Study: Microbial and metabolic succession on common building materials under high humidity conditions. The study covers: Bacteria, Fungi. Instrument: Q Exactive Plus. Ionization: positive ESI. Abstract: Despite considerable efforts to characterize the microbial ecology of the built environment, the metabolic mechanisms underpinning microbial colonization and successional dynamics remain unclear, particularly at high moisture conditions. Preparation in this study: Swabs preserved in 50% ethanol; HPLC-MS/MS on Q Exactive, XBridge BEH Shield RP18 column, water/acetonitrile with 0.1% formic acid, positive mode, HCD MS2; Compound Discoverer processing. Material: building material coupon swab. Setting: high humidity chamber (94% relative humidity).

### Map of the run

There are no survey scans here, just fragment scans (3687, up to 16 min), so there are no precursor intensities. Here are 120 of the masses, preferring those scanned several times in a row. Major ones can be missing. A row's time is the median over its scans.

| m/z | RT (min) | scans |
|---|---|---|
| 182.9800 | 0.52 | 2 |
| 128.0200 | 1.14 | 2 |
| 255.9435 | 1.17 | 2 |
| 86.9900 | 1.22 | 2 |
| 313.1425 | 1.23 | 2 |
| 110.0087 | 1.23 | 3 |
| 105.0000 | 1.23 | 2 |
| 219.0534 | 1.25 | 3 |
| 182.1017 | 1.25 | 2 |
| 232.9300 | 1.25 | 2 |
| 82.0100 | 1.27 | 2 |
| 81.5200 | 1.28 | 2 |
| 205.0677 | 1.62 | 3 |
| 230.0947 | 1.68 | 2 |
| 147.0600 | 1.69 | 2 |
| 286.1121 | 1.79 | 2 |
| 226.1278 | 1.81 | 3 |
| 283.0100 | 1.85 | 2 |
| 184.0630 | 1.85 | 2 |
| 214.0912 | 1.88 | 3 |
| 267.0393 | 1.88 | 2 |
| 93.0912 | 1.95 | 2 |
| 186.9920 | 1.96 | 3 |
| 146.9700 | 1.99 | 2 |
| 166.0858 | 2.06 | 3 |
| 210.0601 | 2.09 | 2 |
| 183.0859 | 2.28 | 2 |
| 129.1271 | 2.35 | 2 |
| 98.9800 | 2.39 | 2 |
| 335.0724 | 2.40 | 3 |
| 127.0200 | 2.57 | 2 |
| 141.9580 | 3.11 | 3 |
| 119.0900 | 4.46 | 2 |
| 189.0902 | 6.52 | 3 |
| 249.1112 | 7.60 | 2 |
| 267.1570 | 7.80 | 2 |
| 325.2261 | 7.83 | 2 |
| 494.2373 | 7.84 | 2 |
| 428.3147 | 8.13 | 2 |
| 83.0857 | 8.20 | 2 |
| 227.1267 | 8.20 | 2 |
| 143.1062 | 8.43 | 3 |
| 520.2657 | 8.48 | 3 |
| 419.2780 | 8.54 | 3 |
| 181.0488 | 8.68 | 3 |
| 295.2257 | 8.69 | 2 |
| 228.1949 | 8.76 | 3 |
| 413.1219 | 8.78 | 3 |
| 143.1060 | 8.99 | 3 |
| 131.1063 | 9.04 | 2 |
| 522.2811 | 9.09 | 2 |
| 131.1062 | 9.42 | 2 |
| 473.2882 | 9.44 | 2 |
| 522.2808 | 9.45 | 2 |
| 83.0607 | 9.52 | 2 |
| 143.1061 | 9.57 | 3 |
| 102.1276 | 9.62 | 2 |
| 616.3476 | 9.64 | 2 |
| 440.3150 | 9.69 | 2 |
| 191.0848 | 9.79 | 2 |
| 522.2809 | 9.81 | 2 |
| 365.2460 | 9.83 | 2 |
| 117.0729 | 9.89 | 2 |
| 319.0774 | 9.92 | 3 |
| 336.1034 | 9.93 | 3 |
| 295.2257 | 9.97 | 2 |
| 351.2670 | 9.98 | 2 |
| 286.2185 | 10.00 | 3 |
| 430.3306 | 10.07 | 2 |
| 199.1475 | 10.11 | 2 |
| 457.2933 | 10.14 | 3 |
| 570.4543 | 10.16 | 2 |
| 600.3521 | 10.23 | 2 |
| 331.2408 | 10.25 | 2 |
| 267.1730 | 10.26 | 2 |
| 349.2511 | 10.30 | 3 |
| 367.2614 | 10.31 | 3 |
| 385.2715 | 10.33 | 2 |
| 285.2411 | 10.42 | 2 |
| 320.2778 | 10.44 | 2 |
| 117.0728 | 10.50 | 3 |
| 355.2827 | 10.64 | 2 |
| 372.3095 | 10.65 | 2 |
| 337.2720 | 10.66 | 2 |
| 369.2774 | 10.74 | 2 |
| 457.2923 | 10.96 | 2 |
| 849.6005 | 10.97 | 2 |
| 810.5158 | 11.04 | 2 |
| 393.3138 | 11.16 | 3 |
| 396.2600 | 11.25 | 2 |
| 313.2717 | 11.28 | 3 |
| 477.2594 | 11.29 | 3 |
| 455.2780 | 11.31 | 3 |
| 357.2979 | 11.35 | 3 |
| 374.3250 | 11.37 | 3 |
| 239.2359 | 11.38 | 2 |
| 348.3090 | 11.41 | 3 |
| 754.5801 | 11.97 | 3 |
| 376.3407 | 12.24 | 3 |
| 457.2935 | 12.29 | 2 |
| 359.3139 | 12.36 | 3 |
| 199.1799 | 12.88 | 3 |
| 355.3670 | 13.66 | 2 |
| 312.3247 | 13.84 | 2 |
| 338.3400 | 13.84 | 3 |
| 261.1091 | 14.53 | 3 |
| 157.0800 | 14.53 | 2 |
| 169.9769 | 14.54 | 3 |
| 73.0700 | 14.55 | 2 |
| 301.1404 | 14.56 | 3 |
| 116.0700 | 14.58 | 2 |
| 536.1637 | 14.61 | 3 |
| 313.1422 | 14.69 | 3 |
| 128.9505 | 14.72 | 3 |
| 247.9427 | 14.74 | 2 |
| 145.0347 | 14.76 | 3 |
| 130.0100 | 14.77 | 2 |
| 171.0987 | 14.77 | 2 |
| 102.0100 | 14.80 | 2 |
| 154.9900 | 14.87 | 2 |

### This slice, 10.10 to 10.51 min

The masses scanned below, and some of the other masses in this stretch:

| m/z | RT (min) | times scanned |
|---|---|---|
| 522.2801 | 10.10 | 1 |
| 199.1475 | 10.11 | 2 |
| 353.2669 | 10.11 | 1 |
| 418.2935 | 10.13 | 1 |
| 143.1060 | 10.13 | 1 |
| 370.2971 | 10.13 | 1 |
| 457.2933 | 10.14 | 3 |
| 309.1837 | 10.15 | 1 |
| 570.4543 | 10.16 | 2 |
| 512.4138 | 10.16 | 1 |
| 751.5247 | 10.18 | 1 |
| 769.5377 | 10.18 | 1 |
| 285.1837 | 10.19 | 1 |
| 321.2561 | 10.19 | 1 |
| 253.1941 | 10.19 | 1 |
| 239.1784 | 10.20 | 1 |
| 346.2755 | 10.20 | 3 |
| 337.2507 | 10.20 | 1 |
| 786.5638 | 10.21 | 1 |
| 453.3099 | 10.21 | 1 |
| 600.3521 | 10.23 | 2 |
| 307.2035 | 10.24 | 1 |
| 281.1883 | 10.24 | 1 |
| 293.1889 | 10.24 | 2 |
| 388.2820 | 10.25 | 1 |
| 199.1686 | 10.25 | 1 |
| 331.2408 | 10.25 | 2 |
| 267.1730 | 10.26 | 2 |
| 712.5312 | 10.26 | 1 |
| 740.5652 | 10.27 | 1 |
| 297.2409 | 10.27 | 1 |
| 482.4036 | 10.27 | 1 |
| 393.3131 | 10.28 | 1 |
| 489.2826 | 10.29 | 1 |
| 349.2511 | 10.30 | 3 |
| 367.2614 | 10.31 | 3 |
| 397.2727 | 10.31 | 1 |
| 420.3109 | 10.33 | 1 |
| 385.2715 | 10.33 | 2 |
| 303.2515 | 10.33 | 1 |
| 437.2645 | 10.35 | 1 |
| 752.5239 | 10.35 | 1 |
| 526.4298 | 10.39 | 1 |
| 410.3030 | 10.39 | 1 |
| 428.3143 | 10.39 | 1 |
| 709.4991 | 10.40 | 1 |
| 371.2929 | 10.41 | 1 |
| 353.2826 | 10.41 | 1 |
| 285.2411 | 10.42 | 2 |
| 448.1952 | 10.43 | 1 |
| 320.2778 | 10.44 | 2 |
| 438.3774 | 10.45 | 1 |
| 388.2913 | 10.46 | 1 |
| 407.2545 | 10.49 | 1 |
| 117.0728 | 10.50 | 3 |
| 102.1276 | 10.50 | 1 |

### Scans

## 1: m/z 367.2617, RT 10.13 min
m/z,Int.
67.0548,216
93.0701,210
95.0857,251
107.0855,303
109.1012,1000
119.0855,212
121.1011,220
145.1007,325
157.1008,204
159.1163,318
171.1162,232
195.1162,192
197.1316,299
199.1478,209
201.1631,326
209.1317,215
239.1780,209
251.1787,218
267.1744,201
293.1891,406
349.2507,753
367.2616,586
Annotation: Ion formula C25H35O2+; adduct and structure open. Class: Prenol lipids.
Peak formulas, by exact mass:
- 367.2616: precursor
- 349.2507: C25H33O+
- 293.1891: C21H25O+
- 267.1744: C19H23O+
- 251.1787: C19H23+
- 239.1780: C18H23+
- 209.1317: C16H17+
- 201.1631: C15H21+
- 199.1478: C15H19+
- 197.1316: C15H17+
- 195.1162: C15H15+
- 171.1162: C13H15+
- 159.1163: C12H15+
- 157.1008: C12H13+
- 145.1007: C11H13+
- 121.1011: C9H13+
- 119.0855: C9H11+
- 109.1012: C8H13+
- 107.0855: C8H11+
- 95.0857: C7H11+
- 93.0701: C7H9+
- 67.0548: C5H7+

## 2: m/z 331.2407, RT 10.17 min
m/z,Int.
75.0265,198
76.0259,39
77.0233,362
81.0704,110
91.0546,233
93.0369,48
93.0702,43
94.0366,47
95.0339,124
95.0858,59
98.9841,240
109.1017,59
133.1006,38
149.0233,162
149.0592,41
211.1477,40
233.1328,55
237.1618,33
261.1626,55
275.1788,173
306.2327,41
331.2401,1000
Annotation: Neutral losses: C4H8 to 275.1788. Small ions: 133.1006 C10H13+, 109.1017 C8H13+, 95.0858 C7H11+, 93.0702 C7H9+, 91.0546 C7H7+, 81.0704 C6H9+, 77.0233 C2H5O3+.

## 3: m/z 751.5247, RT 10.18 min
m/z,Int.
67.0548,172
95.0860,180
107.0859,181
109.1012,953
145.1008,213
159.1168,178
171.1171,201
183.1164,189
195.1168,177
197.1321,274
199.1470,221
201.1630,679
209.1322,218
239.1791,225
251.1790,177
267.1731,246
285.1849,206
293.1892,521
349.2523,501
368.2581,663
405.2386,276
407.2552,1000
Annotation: Small ions: 171.1171 C13H15+, 159.1168 C12H15+, 145.1008 C11H13+, 109.1012 C8H13+, 107.0859 C8H11+, 95.0860 C7H11+, 67.0548 C5H7+.

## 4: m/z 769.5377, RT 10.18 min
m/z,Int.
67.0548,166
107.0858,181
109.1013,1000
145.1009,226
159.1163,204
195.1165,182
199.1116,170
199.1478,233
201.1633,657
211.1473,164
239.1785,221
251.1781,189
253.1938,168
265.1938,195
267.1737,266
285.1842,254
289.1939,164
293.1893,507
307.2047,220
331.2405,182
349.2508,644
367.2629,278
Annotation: Small ions: 159.1163 C12H15+, 145.1009 C11H13+, 109.1013 C8H13+, 107.0858 C8H11+, 67.0548 C5H7+.

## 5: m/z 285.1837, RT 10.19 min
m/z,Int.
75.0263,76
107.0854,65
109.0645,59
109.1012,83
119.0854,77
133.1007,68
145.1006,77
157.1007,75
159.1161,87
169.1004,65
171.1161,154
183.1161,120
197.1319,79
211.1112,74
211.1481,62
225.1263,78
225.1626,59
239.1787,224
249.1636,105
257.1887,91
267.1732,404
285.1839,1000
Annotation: Ion formula C19H25O2+; adduct and structure open.
Peak formulas, by exact mass:
- 285.1839: precursor
- 267.1732: C19H23O+
- 257.1887: C18H25O+
- 249.1636: C19H21+
- 239.1787: C18H23+
- 225.1626: C17H21+
- 225.1263: C16H17O+
- 211.1481: C16H19+
- 211.1112: C15H15O+
- 197.1319: C15H17+
- 183.1161: C14H15+
- 171.1161: C13H15+
- 169.1004: C13H13+
- 159.1161: C12H15+
- 157.1007: C12H13+
- 145.1006: C11H13+
- 133.1007: C10H13+
- 119.0854: C9H11+
- 109.1012: C8H13+
- 109.0645: C7H9O+
- 107.0854: C8H11+

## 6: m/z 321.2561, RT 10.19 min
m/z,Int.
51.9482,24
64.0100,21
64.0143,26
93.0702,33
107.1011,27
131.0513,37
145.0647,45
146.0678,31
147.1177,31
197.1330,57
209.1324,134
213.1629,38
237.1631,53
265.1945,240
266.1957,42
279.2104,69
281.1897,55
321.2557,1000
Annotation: Neutral losses: C3H6 to 279.2104, C4H8 to 265.1945. Tentative formulas, best first: C24H33+ 0.76. Under C24H33+: assigned ions: 279.2104 C21H27+, 265.1945 C20H25+, 237.1631 C18H21+, 213.1629 C16H21+, 209.1324 C16H17+, 197.1330 C15H17+, 147.1177 C11H15+, 93.0702 C7H9+.

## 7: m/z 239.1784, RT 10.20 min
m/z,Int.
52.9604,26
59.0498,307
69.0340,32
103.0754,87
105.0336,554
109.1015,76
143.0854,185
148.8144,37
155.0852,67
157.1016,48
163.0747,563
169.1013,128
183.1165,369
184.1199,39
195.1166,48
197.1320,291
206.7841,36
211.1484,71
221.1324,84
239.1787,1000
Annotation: Neutral losses: C2H4 to 211.1484, C3H6 to 197.1320, C4H8 to 183.1165. Small ions: 169.1013 C13H13+, 157.1016 C12H13+, 155.0852 C12H11+, 143.0854 C11H11+, 109.1015 C8H13+.

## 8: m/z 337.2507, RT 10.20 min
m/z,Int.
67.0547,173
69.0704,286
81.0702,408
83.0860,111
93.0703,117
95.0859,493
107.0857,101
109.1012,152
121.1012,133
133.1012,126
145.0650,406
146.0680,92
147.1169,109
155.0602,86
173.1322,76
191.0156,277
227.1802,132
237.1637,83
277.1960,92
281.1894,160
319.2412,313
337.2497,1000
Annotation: Ion formula probably C24H33O+.
Peak formulas, by exact mass:
- 337.2497: precursor
- 319.2412: C24H31+
- 281.1894: C20H25O+
- 277.1960: C21H25+
- 237.1637: C18H21+
- 227.1802: C17H23+
- 173.1322: C13H17+
- 147.1169: C11H15+
- 145.0650: C10H9O+
- 133.1012: C10H13+
- 121.1012: C9H13+
- 109.1012: C8H13+
- 107.0857: C8H11+
- 95.0859: C7H11+
- 93.0703: C7H9+
- 83.0860: C6H11+
- 81.0702: C6H9+
- 69.0704: C5H9+
- 67.0547: C5H7+

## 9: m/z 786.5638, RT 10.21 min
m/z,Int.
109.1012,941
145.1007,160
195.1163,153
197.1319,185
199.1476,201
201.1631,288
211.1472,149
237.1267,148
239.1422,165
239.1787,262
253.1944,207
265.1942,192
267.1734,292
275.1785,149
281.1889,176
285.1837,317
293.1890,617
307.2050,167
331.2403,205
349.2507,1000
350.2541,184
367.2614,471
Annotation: Small ions: 145.1007 C11H13+, 109.1012 C8H13+.

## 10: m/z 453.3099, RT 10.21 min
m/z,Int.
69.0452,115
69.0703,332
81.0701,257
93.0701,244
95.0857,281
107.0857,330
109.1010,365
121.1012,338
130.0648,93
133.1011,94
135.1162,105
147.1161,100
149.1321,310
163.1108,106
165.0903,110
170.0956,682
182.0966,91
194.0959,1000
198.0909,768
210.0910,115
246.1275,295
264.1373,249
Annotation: Small ions: 170.0956 C12H12N+, 149.1321 C11H17+, 147.1161 C11H15+, 135.1162 C10H15+, 133.1011 C10H13+, 130.0648 C9H8N+, 121.1012 C9H13+, 109.1010 C8H13+, 107.0857 C8H11+, 95.0857 C7H11+, 93.0701 C7H9+, 81.0701 C6H9+, 69.0703 C5H9+, 69.0452 C3H5N2+. Tentative formulas, best first: C28H41N2O3+ 0.34.

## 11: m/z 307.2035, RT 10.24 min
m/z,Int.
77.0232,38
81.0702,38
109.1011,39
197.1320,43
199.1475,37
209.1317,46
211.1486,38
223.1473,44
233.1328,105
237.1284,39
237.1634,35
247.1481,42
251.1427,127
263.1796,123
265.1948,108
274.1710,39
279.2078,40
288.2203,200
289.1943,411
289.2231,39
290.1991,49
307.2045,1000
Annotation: Neutral losses: H2O to 289.1943, C2H2O to 265.1948, C4H8 to 251.1427. Small ions: 109.1011 C8H13+, 81.0702 C6H9+, 77.0232 C2H5O3+.

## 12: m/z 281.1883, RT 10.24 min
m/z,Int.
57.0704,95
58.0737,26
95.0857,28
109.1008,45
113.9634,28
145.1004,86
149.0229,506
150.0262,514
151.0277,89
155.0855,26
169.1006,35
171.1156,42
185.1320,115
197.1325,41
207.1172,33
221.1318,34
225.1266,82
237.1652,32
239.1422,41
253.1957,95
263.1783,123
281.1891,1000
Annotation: Ion formula probably C20H25O+.

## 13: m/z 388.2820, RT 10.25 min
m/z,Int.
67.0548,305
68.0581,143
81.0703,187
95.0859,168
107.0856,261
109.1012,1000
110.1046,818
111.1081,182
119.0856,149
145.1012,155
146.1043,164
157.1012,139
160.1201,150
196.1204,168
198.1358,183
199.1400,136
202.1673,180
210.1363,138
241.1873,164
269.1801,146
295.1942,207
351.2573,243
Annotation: Ion formula probably C24H38NO3+. Much of the strong signal is not assigned to this ion.

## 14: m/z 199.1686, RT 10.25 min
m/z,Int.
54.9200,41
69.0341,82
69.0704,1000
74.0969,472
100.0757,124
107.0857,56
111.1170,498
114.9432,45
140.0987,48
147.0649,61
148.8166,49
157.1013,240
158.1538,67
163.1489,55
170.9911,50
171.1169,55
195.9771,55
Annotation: Ion C12H23O2+, likely [M+H]+ of C12H22O2; structure open.
Peak formulas, by exact mass:
- 163.1489: C12H19+
- 111.1170: C8H15+
- 107.0857: C8H11+
- 69.0704: C5H9+
- 69.0341: C4H5O+

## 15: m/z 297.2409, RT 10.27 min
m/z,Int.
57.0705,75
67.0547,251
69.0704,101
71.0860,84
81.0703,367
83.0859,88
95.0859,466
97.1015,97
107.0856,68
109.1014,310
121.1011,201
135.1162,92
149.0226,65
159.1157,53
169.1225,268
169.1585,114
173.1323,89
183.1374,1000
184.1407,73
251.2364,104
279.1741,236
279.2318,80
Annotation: Ion formula C18H33O3+; adduct and structure open.
Peak formulas, by exact mass:
- 279.2318: C18H31O2+
- 251.2364: C17H31O+
- 183.1374: C11H19O2+
- 169.1585: C11H21O+
- 169.1225: C10H17O2+
- 159.1157: C12H15+
- 135.1162: C10H15+
- 121.1011: C9H13+
- 109.1014: C8H13+
- 107.0856: C8H11+
- 97.1015: C7H13+
- 95.0859: C7H11+
- 83.0859: C6H11+
- 81.0703: C6H9+
- 71.0860: C5H11+
- 69.0704: C5H9+
- 67.0547: C5H7+
- 57.0705: C4H9+

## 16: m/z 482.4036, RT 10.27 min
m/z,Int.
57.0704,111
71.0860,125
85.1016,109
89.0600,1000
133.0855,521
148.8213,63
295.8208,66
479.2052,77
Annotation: Ion C25H56NO7+, likely [M+NH4]+ of C25H52O7; structure open. Class: Organooxygen compounds.
Peak formulas, by exact mass:
- 85.1016: C6H13+
- 71.0860: C5H11+
- 57.0704: C4H9+

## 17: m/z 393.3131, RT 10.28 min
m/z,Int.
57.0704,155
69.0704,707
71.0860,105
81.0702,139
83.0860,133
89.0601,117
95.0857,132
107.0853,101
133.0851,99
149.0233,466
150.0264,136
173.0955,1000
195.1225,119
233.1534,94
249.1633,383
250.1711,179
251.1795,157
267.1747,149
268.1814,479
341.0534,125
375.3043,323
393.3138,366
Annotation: Ion formula probably C28H41O+.
Peak formulas, by exact mass:
- 393.3138: precursor
- 375.3043: C28H39+
- 268.1814: C19H24O+•
- 267.1747: C19H23O+
- 251.1795: C19H23+
- 250.1711: C19H22+•
- 249.1633: C19H21+
- 173.0955: C12H13O+
- 107.0853: C8H11+
- 95.0857: C7H11+
- 83.0860: C6H11+
- 81.0702: C6H9+
- 71.0860: C5H11+
- 69.0704: C5H9+
- 57.0704: C4H9+

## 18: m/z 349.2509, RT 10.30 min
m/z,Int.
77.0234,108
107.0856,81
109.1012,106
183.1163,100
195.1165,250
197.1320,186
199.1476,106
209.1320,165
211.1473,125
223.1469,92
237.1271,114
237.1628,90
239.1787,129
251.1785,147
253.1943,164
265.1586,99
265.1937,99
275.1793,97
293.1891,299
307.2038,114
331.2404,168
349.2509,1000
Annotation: Ion formula probably C25H33O+.
Peak formulas, by exact mass:
- 349.2509: precursor
- 331.2404: C25H31+
- 307.2038: C22H27O+
- 293.1891: C21H25O+
- 275.1793: C21H23+
- 265.1937: C20H25+
- 265.1586: C19H21O+
- 253.1943: C19H25+
- 251.1785: C19H23+
- 239.1787: C18H23+
- 237.1628: C18H21+
- 237.1271: C17H17O+
- 223.1469: C17H19+
- 211.1473: C16H19+
- 209.1320: C16H17+
- 199.1476: C15H19+
- 197.1320: C15H17+
- 195.1165: C15H15+
- 183.1163: C14H15+
- 109.1012: C8H13+
- 107.0856: C8H11+

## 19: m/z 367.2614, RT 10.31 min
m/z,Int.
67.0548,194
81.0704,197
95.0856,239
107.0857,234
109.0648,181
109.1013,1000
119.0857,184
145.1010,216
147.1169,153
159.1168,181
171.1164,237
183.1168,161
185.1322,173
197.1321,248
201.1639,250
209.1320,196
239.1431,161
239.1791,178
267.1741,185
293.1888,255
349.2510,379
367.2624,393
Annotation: Ion formula C25H35O2+; adduct and structure open.
Peak formulas, by exact mass:
- 367.2624: precursor
- 349.2510: C25H33O+
- 293.1888: C21H25O+
- 267.1741: C19H23O+
- 239.1791: C18H23+
- 239.1431: C17H19O+
- 209.1320: C16H17+
- 201.1639: C15H21+
- 197.1321: C15H17+
- 185.1322: C14H17+
- 183.1168: C14H15+
- 171.1164: C13H15+
- 159.1168: C12H15+
- 147.1169: C11H15+
- 145.1010: C11H13+
- 119.0857: C9H11+
- 109.1013: C8H13+
- 109.0648: C7H9O+
- 107.0857: C8H11+
- 95.0856: C7H11+
- 81.0704: C6H9+
- 67.0548: C5H7+

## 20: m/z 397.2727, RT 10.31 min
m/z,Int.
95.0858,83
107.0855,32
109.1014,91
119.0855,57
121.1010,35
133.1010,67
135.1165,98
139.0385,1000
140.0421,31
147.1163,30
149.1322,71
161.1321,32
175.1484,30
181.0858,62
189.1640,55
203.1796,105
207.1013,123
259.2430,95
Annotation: Ion formula C26H37O3+; adduct and structure open.
Peak formulas, by exact mass:
- 259.2430: C19H31+
- 207.1013: C12H15O3+
- 203.1796: C15H23+
- 189.1640: C14H21+
- 181.0858: C10H13O3+
- 149.1322: C11H17+
- 139.0385: C7H7O3+
- 135.1165: C10H15+
- 133.1010: C10H13+
- 119.0855: C9H11+
- 109.1014: C8H13+
- 95.0858: C7H11+

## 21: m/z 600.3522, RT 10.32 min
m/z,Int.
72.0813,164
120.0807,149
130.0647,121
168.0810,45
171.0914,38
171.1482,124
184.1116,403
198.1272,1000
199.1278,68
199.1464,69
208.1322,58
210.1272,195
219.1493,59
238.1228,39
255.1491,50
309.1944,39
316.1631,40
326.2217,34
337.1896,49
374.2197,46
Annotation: Small ions: 130.0647 C9H8N+, 120.0807 C8H10N+, 72.0813 C4H10N+.

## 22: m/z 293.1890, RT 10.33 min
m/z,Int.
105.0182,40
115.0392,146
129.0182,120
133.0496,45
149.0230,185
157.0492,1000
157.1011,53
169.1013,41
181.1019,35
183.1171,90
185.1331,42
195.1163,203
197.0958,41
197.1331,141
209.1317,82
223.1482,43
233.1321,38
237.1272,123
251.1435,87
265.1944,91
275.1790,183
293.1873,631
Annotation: Ion formula probably C21H25O+. Much of the strong signal is not assigned to this ion.

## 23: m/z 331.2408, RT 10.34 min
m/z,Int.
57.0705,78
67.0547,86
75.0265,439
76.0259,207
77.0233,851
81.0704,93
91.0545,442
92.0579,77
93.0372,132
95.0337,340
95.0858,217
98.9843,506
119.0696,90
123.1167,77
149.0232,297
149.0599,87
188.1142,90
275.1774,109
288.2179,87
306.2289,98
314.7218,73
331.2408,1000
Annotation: Ion formula probably C25H31+. This ion alone may not settle the call. Much of the strong signal is not assigned to this ion.

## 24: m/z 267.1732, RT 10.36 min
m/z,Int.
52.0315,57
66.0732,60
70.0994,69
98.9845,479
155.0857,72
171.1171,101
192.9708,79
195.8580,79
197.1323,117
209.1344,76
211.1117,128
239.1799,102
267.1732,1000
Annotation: Ion formula C19H23O+; adduct and structure open. This scan alone may not settle the call.

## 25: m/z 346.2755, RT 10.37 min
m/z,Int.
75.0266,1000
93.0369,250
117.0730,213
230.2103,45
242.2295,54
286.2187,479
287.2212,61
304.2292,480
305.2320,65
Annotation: Neutral losses: C3H6 to 304.2292. Tentative formulas, best first: C19H40NO2S+ 0.14.

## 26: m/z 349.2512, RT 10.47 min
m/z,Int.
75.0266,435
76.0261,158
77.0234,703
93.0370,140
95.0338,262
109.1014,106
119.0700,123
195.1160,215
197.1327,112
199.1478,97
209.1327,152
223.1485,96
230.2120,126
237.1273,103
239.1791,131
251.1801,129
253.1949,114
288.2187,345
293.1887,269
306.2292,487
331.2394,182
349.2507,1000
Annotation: Ion formula probably C25H33O+. This scan alone may not settle the call. Much of the strong signal is not assigned to this ion.

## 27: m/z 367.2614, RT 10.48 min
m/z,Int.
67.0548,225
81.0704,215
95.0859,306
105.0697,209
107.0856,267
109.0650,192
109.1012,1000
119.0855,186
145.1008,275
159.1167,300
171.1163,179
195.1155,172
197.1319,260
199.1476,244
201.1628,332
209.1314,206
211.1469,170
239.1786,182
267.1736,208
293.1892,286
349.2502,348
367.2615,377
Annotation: Ion formula C25H35O2+; adduct and structure open. Class: Prenol lipids.
Peak formulas, by exact mass:
- 367.2615: precursor
- 349.2502: C25H33O+
- 293.1892: C21H25O+
- 267.1736: C19H23O+
- 239.1786: C18H23+
- 211.1469: C16H19+
- 209.1314: C16H17+
- 201.1628: C15H21+
- 199.1476: C15H19+
- 197.1319: C15H17+
- 195.1155: C15H15+
- 171.1163: C13H15+
- 159.1167: C12H15+
- 145.1008: C11H13+
- 119.0855: C9H11+
- 109.1012: C8H13+
- 109.0650: C7H9O+
- 107.0856: C8H11+
- 105.0697: C8H9+
- 95.0859: C7H11+
- 81.0704: C6H9+
- 67.0548: C5H7+

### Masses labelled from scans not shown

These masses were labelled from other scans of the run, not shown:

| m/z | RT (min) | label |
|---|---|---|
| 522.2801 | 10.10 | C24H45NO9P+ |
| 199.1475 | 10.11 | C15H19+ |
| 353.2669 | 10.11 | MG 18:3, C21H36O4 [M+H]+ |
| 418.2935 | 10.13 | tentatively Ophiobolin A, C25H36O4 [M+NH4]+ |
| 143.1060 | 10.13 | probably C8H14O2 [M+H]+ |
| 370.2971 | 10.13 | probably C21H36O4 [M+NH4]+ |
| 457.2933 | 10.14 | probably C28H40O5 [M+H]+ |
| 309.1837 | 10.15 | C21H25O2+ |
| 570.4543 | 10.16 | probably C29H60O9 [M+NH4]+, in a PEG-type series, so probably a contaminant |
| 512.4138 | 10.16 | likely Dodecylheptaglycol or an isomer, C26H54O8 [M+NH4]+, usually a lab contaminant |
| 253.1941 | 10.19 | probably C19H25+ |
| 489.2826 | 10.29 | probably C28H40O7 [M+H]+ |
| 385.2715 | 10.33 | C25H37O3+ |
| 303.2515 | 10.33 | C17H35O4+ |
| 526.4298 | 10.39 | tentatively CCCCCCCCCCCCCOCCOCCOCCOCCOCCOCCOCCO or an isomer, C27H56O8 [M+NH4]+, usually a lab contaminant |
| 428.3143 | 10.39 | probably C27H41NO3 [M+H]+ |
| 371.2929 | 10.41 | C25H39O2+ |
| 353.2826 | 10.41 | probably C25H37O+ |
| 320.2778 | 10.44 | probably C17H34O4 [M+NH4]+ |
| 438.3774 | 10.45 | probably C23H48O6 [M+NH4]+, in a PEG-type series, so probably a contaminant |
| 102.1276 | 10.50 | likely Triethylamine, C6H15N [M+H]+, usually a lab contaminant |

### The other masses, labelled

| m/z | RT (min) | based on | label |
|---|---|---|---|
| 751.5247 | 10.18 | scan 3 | unlabelled |
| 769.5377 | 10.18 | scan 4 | unlabelled |
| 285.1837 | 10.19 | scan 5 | C19H25O2+ |
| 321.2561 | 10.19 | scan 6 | unlabelled |
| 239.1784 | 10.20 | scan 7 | unlabelled |
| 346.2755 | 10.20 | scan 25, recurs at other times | unlabelled (perhaps background, or a peak's tail) |
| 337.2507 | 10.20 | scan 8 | tentatively C24H33O+ |
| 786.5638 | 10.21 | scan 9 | unlabelled |
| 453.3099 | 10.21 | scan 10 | unlabelled |
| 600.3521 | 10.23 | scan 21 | unlabelled |
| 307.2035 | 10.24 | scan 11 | unlabelled |
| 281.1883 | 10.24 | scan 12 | tentatively C20H25O+ |
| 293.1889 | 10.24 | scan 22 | tentatively C21H25O+ (the spectrum may be mixed) |
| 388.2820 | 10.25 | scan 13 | tentatively C24H38NO3+ (the spectrum may be mixed) |
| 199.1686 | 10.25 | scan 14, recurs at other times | probably C12H22O2 [M+H]+ (perhaps background, or a peak's tail) |
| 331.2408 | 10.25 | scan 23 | tentatively C25H31+ (the spectrum may be mixed) |
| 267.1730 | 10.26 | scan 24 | probably C19H23O+ |
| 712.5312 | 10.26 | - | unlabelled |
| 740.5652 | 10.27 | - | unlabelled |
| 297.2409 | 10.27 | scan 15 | C18H33O3+ |
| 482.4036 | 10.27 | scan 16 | probably C25H52O7 [M+NH4]+, in a PEG-type series, so probably a contaminant |
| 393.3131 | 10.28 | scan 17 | tentatively C28H41O+ |
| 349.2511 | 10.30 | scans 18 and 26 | tentatively C25H33O+ |
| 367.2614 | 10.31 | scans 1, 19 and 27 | C25H35O2+ |
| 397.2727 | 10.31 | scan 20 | C26H37O3+ |
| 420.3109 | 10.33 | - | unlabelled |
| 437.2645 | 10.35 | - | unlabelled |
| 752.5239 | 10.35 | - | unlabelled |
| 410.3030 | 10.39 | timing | probably [M+H-H2O]+ of the molecule that gives 428.3143 (C27H41NO3) |
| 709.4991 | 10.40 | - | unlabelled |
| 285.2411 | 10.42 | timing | probably [M+H-H2O]+ of the molecule that gives 320.2778 (C17H34O4) |
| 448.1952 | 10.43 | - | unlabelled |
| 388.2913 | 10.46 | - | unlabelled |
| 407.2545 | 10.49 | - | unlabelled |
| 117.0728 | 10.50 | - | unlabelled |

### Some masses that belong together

- At 10.39 min, 2 masses probably come from one molecule, C27H41NO3: 428.3143 [M+H]+ and 410.3030 [M+H-H2O]+.
- At 10.44 min, 2 masses probably come from one molecule, C17H34O4: 320.2778 [M+NH4]+ and 285.2411 [M+H-H2O]+.